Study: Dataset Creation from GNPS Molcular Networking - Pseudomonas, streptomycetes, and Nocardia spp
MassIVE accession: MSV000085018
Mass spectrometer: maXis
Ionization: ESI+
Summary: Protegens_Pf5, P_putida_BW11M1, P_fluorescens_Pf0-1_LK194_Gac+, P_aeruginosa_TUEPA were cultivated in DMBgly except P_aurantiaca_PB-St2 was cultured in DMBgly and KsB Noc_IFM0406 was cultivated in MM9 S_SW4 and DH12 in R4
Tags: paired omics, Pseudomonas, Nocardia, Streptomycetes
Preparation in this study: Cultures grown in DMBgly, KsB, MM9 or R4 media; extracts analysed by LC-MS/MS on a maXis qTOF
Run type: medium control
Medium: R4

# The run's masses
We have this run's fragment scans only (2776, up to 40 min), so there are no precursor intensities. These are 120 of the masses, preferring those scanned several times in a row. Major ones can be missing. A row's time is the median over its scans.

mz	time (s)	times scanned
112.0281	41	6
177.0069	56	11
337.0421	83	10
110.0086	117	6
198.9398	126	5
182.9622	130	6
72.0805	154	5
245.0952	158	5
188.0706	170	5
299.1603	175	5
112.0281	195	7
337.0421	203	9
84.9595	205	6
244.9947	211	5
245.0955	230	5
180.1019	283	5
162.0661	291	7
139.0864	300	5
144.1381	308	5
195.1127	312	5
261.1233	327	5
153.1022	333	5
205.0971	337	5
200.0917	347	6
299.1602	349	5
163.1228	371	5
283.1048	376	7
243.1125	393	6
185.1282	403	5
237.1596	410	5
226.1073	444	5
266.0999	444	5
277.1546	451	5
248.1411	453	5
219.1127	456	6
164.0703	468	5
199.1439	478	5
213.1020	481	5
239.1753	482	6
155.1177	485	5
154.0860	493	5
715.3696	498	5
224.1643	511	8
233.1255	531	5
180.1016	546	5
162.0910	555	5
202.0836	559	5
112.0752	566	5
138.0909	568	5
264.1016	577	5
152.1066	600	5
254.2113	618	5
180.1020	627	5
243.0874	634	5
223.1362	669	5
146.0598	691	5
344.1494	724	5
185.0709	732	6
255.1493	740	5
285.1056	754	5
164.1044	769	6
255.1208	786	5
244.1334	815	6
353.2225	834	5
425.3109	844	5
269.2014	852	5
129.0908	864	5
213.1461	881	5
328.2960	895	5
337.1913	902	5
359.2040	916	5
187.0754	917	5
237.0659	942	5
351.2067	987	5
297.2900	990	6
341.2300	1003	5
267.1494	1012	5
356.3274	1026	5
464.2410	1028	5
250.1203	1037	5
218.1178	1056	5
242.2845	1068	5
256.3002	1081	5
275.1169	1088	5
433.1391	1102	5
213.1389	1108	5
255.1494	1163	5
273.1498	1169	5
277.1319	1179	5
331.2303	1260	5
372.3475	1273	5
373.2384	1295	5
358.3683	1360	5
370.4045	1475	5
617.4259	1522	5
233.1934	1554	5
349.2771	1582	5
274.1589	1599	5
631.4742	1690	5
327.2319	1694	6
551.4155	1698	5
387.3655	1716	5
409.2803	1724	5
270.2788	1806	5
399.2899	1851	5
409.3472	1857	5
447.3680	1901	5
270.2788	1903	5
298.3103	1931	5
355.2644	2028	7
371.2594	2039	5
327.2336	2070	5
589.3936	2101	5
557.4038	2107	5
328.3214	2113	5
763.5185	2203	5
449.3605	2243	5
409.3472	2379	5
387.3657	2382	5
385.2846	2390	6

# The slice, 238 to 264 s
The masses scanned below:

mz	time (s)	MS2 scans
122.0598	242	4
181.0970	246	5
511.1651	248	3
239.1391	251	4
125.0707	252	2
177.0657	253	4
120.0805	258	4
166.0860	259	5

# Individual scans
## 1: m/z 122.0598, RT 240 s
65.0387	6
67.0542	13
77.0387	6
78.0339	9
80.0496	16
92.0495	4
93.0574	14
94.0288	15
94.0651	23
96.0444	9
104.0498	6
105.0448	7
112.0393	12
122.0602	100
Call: The ion is C7H8NO+.
Fragment ions:
65.0387: C5H5+
67.0542: C5H7+
77.0387: C6H5+
78.0339: C5H4N+
80.0496: C5H6N+
92.0495: C6H6N+
93.0574: C6H7N+•
94.0288: C5H4NO+
94.0651: C6H8N+
96.0444: C5H6NO+
104.0498: C7H6N+
122.0602: C7H8NO+ (precursor)

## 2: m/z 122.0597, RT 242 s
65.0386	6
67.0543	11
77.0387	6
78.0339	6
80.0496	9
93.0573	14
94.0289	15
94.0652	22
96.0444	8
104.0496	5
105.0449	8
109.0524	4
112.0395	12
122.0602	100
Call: The ion is C7H8NO+.
Fragment ions:
65.0386: C5H5+
67.0543: C5H7+
77.0387: C6H5+
78.0339: C5H4N+
80.0496: C5H6N+
93.0573: C6H7N+•
94.0289: C5H4NO+
94.0652: C6H8N+
96.0444: C5H6NO+
104.0496: C7H6N+
109.0524: C6H7NO+•
122.0602: C7H8NO+ (precursor)

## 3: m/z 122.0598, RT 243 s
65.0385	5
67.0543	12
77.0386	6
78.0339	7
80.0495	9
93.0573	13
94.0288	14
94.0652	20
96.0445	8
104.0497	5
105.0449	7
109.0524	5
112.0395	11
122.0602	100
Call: The ion is C7H8NO+.
Fragment ions:
65.0385: C5H5+
67.0543: C5H7+
77.0386: C6H5+
78.0339: C5H4N+
80.0495: C5H6N+
93.0573: C6H7N+•
94.0288: C5H4NO+
94.0652: C6H8N+
96.0445: C5H6NO+
104.0497: C7H6N+
109.0524: C6H7NO+•
122.0602: C7H8NO+ (precursor)

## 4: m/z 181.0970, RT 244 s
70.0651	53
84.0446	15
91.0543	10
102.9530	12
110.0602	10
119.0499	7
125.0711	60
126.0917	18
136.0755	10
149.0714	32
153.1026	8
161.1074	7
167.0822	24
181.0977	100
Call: The ion is C9H13N2O2+.
Fragment ions:
70.0651: C4H8N+
84.0446: C4H6NO+
91.0543: C7H7+
110.0602: C6H8NO+
119.0499: C8H7O+
125.0711: C6H9N2O+
126.0917: C7H12NO+
136.0755: C8H10NO+
149.0714: C8H9N2O+
153.1026: C8H13N2O+
167.0822: C8H11N2O2+
181.0977: C9H13N2O2+ (precursor)

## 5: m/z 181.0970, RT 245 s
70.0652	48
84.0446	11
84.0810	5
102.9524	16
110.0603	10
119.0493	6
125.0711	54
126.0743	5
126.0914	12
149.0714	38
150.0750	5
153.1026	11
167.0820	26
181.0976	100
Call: The ion is C9H13N2O2+.
Fragment ions:
70.0652: C4H8N+
84.0446: C4H6NO+
84.0810: C5H10N+
110.0603: C6H8NO+
119.0493: C8H7O+
125.0711: C6H9N2O+
126.0914: C7H12NO+
149.0714: C8H9N2O+
153.1026: C8H13N2O+
167.0820: C8H11N2O2+
181.0976: C9H13N2O2+ (precursor)

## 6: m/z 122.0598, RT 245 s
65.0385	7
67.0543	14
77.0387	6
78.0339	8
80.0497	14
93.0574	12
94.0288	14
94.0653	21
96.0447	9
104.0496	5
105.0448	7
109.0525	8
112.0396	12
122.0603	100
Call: The ion is C7H8NO+.
Fragment ions:
65.0385: C5H5+
67.0543: C5H7+
77.0387: C6H5+
78.0339: C5H4N+
80.0497: C5H6N+
93.0574: C6H7N+•
94.0288: C5H4NO+
94.0653: C6H8N+
96.0447: C5H6NO+
104.0496: C7H6N+
109.0525: C6H7NO+•
122.0603: C7H8NO+ (precursor)

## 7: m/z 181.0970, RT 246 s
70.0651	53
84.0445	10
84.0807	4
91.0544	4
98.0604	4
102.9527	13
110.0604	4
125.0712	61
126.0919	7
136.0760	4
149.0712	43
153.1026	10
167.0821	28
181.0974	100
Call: The ion is C9H13N2O2+.
Fragment ions:
70.0651: C4H8N+
84.0445: C4H6NO+
84.0807: C5H10N+
91.0544: C7H7+
98.0604: C5H8NO+
110.0604: C6H8NO+
125.0712: C6H9N2O+
126.0919: C7H12NO+
136.0760: C8H10NO+
149.0712: C8H9N2O+
153.1026: C8H13N2O+
167.0821: C8H11N2O2+
181.0974: C9H13N2O2+ (precursor)

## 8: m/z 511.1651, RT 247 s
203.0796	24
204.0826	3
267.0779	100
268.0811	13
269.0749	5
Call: Ion formula probably C20H32N4NaO6S2+.
Fragment ions:
203.0796: C9H12N2NaO2+

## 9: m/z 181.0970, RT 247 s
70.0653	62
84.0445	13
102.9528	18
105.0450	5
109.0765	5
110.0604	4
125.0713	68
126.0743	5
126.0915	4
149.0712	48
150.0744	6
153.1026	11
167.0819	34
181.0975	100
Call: The ion is C9H13N2O2+.
Fragment ions:
70.0653: C4H8N+
84.0445: C4H6NO+
105.0450: C6H5N2+
109.0765: C6H9N2+
110.0604: C6H8NO+
125.0713: C6H9N2O+
126.0915: C7H12NO+
149.0712: C8H9N2O+
153.1026: C8H13N2O+
167.0819: C8H11N2O2+
181.0975: C9H13N2O2+ (precursor)

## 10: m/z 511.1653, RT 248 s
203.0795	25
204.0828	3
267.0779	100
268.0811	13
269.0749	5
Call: Ion formula probably C20H32N4NaO6S2+.
Fragment ions:
203.0795: C9H12N2NaO2+

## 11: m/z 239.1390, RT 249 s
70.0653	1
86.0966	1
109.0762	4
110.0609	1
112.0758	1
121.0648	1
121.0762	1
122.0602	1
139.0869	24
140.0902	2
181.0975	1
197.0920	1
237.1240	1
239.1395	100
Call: Ion formula probably C12H19N2O3+.
Fragment ions:
70.0653: C4H8N+
109.0762: C6H9N2+
121.0648: C8H9O+
121.0762: C7H9N2+
139.0869: C7H11N2O+
239.1395: C12H19N2O3+ (precursor)

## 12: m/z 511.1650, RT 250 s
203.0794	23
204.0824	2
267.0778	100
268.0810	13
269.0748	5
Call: Ion formula probably C20H32N4NaO6S2+.
Fragment ions:
203.0794: C9H12N2NaO2+

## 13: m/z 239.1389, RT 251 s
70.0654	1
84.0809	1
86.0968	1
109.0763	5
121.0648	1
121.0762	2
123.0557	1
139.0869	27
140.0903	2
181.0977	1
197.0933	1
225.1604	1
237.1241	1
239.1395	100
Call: Ion formula probably C12H19N2O3+.
Fragment ions:
109.0763: C6H9N2+
121.0762: C7H9N2+
139.0869: C7H11N2O+
239.1395: C12H19N2O3+ (precursor)

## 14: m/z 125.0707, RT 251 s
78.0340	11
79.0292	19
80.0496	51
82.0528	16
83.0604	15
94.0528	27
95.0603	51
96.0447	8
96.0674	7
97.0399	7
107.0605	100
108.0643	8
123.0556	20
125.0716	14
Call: The ion is C6H9N2O+.
Fragment ions:
78.0340: C5H4N+
79.0292: C4H3N2+
80.0496: C5H6N+
83.0604: C4H7N2+
94.0528: C5H6N2+•
95.0603: C5H7N2+
96.0447: C5H6NO+
97.0399: C4H5N2O+
107.0605: C6H7N2+
125.0716: C6H9N2O+ (precursor)

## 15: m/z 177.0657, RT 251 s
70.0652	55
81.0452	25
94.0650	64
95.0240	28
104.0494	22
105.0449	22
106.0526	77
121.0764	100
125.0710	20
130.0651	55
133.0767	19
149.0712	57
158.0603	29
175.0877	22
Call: Ion formula probably C9H9N2O2+.
Fragment ions:
81.0452: C4H5N2+
94.0650: C6H8N+
95.0240: C4H3N2O+
104.0494: C7H6N+
105.0449: C6H5N2+
106.0526: C6H6N2+•
121.0764: C7H9N2+
133.0767: C8H9N2+
149.0712: C8H9N2O+

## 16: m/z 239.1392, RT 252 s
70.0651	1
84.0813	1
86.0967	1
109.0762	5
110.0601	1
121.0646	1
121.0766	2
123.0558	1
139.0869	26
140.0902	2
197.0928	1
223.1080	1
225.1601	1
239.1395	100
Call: Ion formula probably C12H19N2O3+.
Fragment ions:
109.0762: C6H9N2+
121.0766: C7H9N2+
139.0869: C7H11N2O+
239.1395: C12H19N2O3+ (precursor)

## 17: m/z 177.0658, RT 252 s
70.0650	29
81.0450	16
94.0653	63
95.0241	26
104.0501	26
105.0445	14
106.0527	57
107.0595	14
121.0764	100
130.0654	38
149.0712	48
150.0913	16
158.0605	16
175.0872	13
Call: Ion formula probably C9H9N2O2+.
Fragment ions:
81.0450: C4H5N2+
94.0653: C6H8N+
95.0241: C4H3N2O+
104.0501: C7H6N+
105.0445: C6H5N2+
106.0527: C6H6N2+•
121.0764: C7H9N2+
149.0712: C8H9N2O+

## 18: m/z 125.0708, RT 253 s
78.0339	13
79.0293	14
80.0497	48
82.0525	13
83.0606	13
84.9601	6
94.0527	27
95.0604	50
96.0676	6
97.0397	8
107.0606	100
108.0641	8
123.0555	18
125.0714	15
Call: The ion is C6H9N2O+.
Fragment ions:
78.0339: C5H4N+
79.0293: C4H3N2+
80.0497: C5H6N+
83.0606: C4H7N2+
94.0527: C5H6N2+•
95.0604: C5H7N2+
97.0397: C4H5N2O+
107.0606: C6H7N2+
125.0714: C6H9N2O+ (precursor)

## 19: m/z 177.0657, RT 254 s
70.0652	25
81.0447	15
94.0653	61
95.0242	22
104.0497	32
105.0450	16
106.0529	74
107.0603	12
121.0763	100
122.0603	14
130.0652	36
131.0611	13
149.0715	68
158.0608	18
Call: Ion formula probably C9H9N2O2+.
Fragment ions:
81.0447: C4H5N2+
94.0653: C6H8N+
95.0242: C4H3N2O+
104.0497: C7H6N+
105.0450: C6H5N2+
106.0529: C6H6N2+•
107.0603: C6H7N2+
121.0763: C7H9N2+
122.0603: C7H8NO+
131.0611: C8H7N2+
149.0715: C8H9N2O+

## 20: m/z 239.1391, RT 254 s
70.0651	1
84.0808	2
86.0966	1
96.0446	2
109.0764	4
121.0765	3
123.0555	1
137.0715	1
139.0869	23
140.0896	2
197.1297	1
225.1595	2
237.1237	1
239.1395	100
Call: Ion formula probably C12H19N2O3+.
Fragment ions:
70.0651: C4H8N+
84.0808: C5H10N+
86.0966: C5H12N+
96.0446: C5H6NO+
109.0764: C6H9N2+
121.0765: C7H9N2+
123.0555: C6H7N2O+
137.0715: C7H9N2O+
139.0869: C7H11N2O+
197.1297: C10H17N2O2+
239.1395: C12H19N2O3+ (precursor)

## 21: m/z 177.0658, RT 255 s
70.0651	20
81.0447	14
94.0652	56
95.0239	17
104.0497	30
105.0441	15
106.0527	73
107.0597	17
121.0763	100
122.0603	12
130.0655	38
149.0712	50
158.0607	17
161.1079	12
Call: Ion formula probably C9H9N2O2+.
Fragment ions:
81.0447: C4H5N2+
94.0652: C6H8N+
95.0239: C4H3N2O+
104.0497: C7H6N+
105.0441: C6H5N2+
106.0527: C6H6N2+•
107.0597: C6H7N2+
121.0763: C7H9N2+
122.0603: C7H8NO+
149.0712: C8H9N2O+

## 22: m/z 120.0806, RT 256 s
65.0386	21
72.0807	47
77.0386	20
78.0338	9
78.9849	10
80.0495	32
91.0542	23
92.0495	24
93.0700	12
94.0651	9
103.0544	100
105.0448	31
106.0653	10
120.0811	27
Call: The ion is C8H10N+. Possibly formed in the source.
Fragment ions:
65.0386: C5H5+
77.0386: C6H5+
78.0338: C5H4N+
80.0495: C5H6N+
91.0542: C7H7+
92.0495: C6H6N+
93.0700: C7H9+
94.0651: C6H8N+
103.0544: C8H7+
106.0653: C7H8N+
120.0811: C8H10N+ (precursor)

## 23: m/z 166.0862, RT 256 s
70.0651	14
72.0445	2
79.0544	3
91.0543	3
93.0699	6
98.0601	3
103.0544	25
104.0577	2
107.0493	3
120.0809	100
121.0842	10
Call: Putatively Phenylalanine (C9H11NO2, [M+H]+): NC(Cc1ccccc1)C(=O)O.
Fragment ions:
79.0544: C6H7+
91.0543: C7H7+ benzyl/tropylium
93.0699: C7H9+
103.0544: C8H7+
107.0493: C7H7O+
120.0809: C8H10N+ phenylalanine immonium

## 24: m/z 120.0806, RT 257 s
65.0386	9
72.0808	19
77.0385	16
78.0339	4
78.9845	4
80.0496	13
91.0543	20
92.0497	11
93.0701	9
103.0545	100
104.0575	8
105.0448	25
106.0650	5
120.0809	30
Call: The ion is C8H10N+. Possibly formed in the source.
Fragment ions:
65.0386: C5H5+
77.0385: C6H5+
80.0496: C5H6N+
91.0543: C7H7+
92.0497: C6H6N+
93.0701: C7H9+
103.0545: C8H7+
106.0650: C7H8N+
120.0809: C8H10N+ (precursor)

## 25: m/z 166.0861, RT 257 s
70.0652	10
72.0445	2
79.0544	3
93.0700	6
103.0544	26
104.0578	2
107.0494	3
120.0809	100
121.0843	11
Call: Level 2: Phenylalanine | C9H11NO2 | [M+H]+ | NC(Cc1ccccc1)C(=O)O.
Fragment ions:
79.0544: C6H7+
93.0700: C7H9+
103.0544: C8H7+
107.0494: C7H7O+
120.0809: C8H10N+ phenylalanine immonium

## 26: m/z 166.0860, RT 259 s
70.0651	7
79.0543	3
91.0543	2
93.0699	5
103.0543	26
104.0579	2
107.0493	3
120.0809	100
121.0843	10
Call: Putatively Phenylalanine (C9H11NO2, [M+H]+): NC(Cc1ccccc1)C(=O)O.
Fragment ions:
79.0543: C6H7+
91.0543: C7H7+ benzyl/tropylium
93.0699: C7H9+
103.0543: C8H7+
107.0493: C7H7O+
120.0809: C8H10N+ phenylalanine immonium

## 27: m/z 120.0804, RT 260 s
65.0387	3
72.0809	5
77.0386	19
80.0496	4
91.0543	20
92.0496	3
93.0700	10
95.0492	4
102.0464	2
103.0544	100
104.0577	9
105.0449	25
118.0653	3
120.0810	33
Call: The ion is C8H10N+. Possibly formed in the source.
Fragment ions:
77.0386: C6H5+
80.0496: C5H6N+
91.0543: C7H7+
93.0700: C7H9+
103.0544: C8H7+
120.0810: C8H10N+ (precursor)

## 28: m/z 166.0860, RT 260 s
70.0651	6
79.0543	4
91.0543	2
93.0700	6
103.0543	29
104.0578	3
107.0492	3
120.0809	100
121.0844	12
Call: [M+H]+ of Phenylalanine (C9H11NO2); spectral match. NC(Cc1ccccc1)C(=O)O.
Fragment ions:
79.0543: C6H7+
91.0543: C7H7+ benzyl/tropylium
93.0700: C7H9+
103.0543: C8H7+
107.0492: C7H7O+
120.0809: C8H10N+ phenylalanine immonium

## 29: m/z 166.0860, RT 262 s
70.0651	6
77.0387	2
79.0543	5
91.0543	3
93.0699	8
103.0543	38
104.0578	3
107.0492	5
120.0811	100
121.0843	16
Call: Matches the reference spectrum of Phenylalanine. Formula C9H11NO2, ion [M+H]+, structure C(=O)(O)C(N)Cc1ccccc1.
Fragment ions:
77.0387: C6H5+ phenyl
79.0543: C6H7+
91.0543: C7H7+ benzyl/tropylium
93.0699: C7H9+
103.0543: C8H7+
107.0492: C7H7O+
120.0811: C8H10N+ phenylalanine immonium

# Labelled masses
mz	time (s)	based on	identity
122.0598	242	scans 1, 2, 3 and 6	C7H8NO+
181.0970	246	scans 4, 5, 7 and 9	C9H13N2O2+
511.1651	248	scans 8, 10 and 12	tentatively C20H32N4NaO6S2+
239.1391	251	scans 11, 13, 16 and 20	tentatively C12H19N2O3+
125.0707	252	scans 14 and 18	C6H9N2O+
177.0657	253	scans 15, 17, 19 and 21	tentatively C9H9N2O2+
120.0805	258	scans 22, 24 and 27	C8H10N+
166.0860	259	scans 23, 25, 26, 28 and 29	putatively Phenylalanine, C9H11NO2 [M+H]+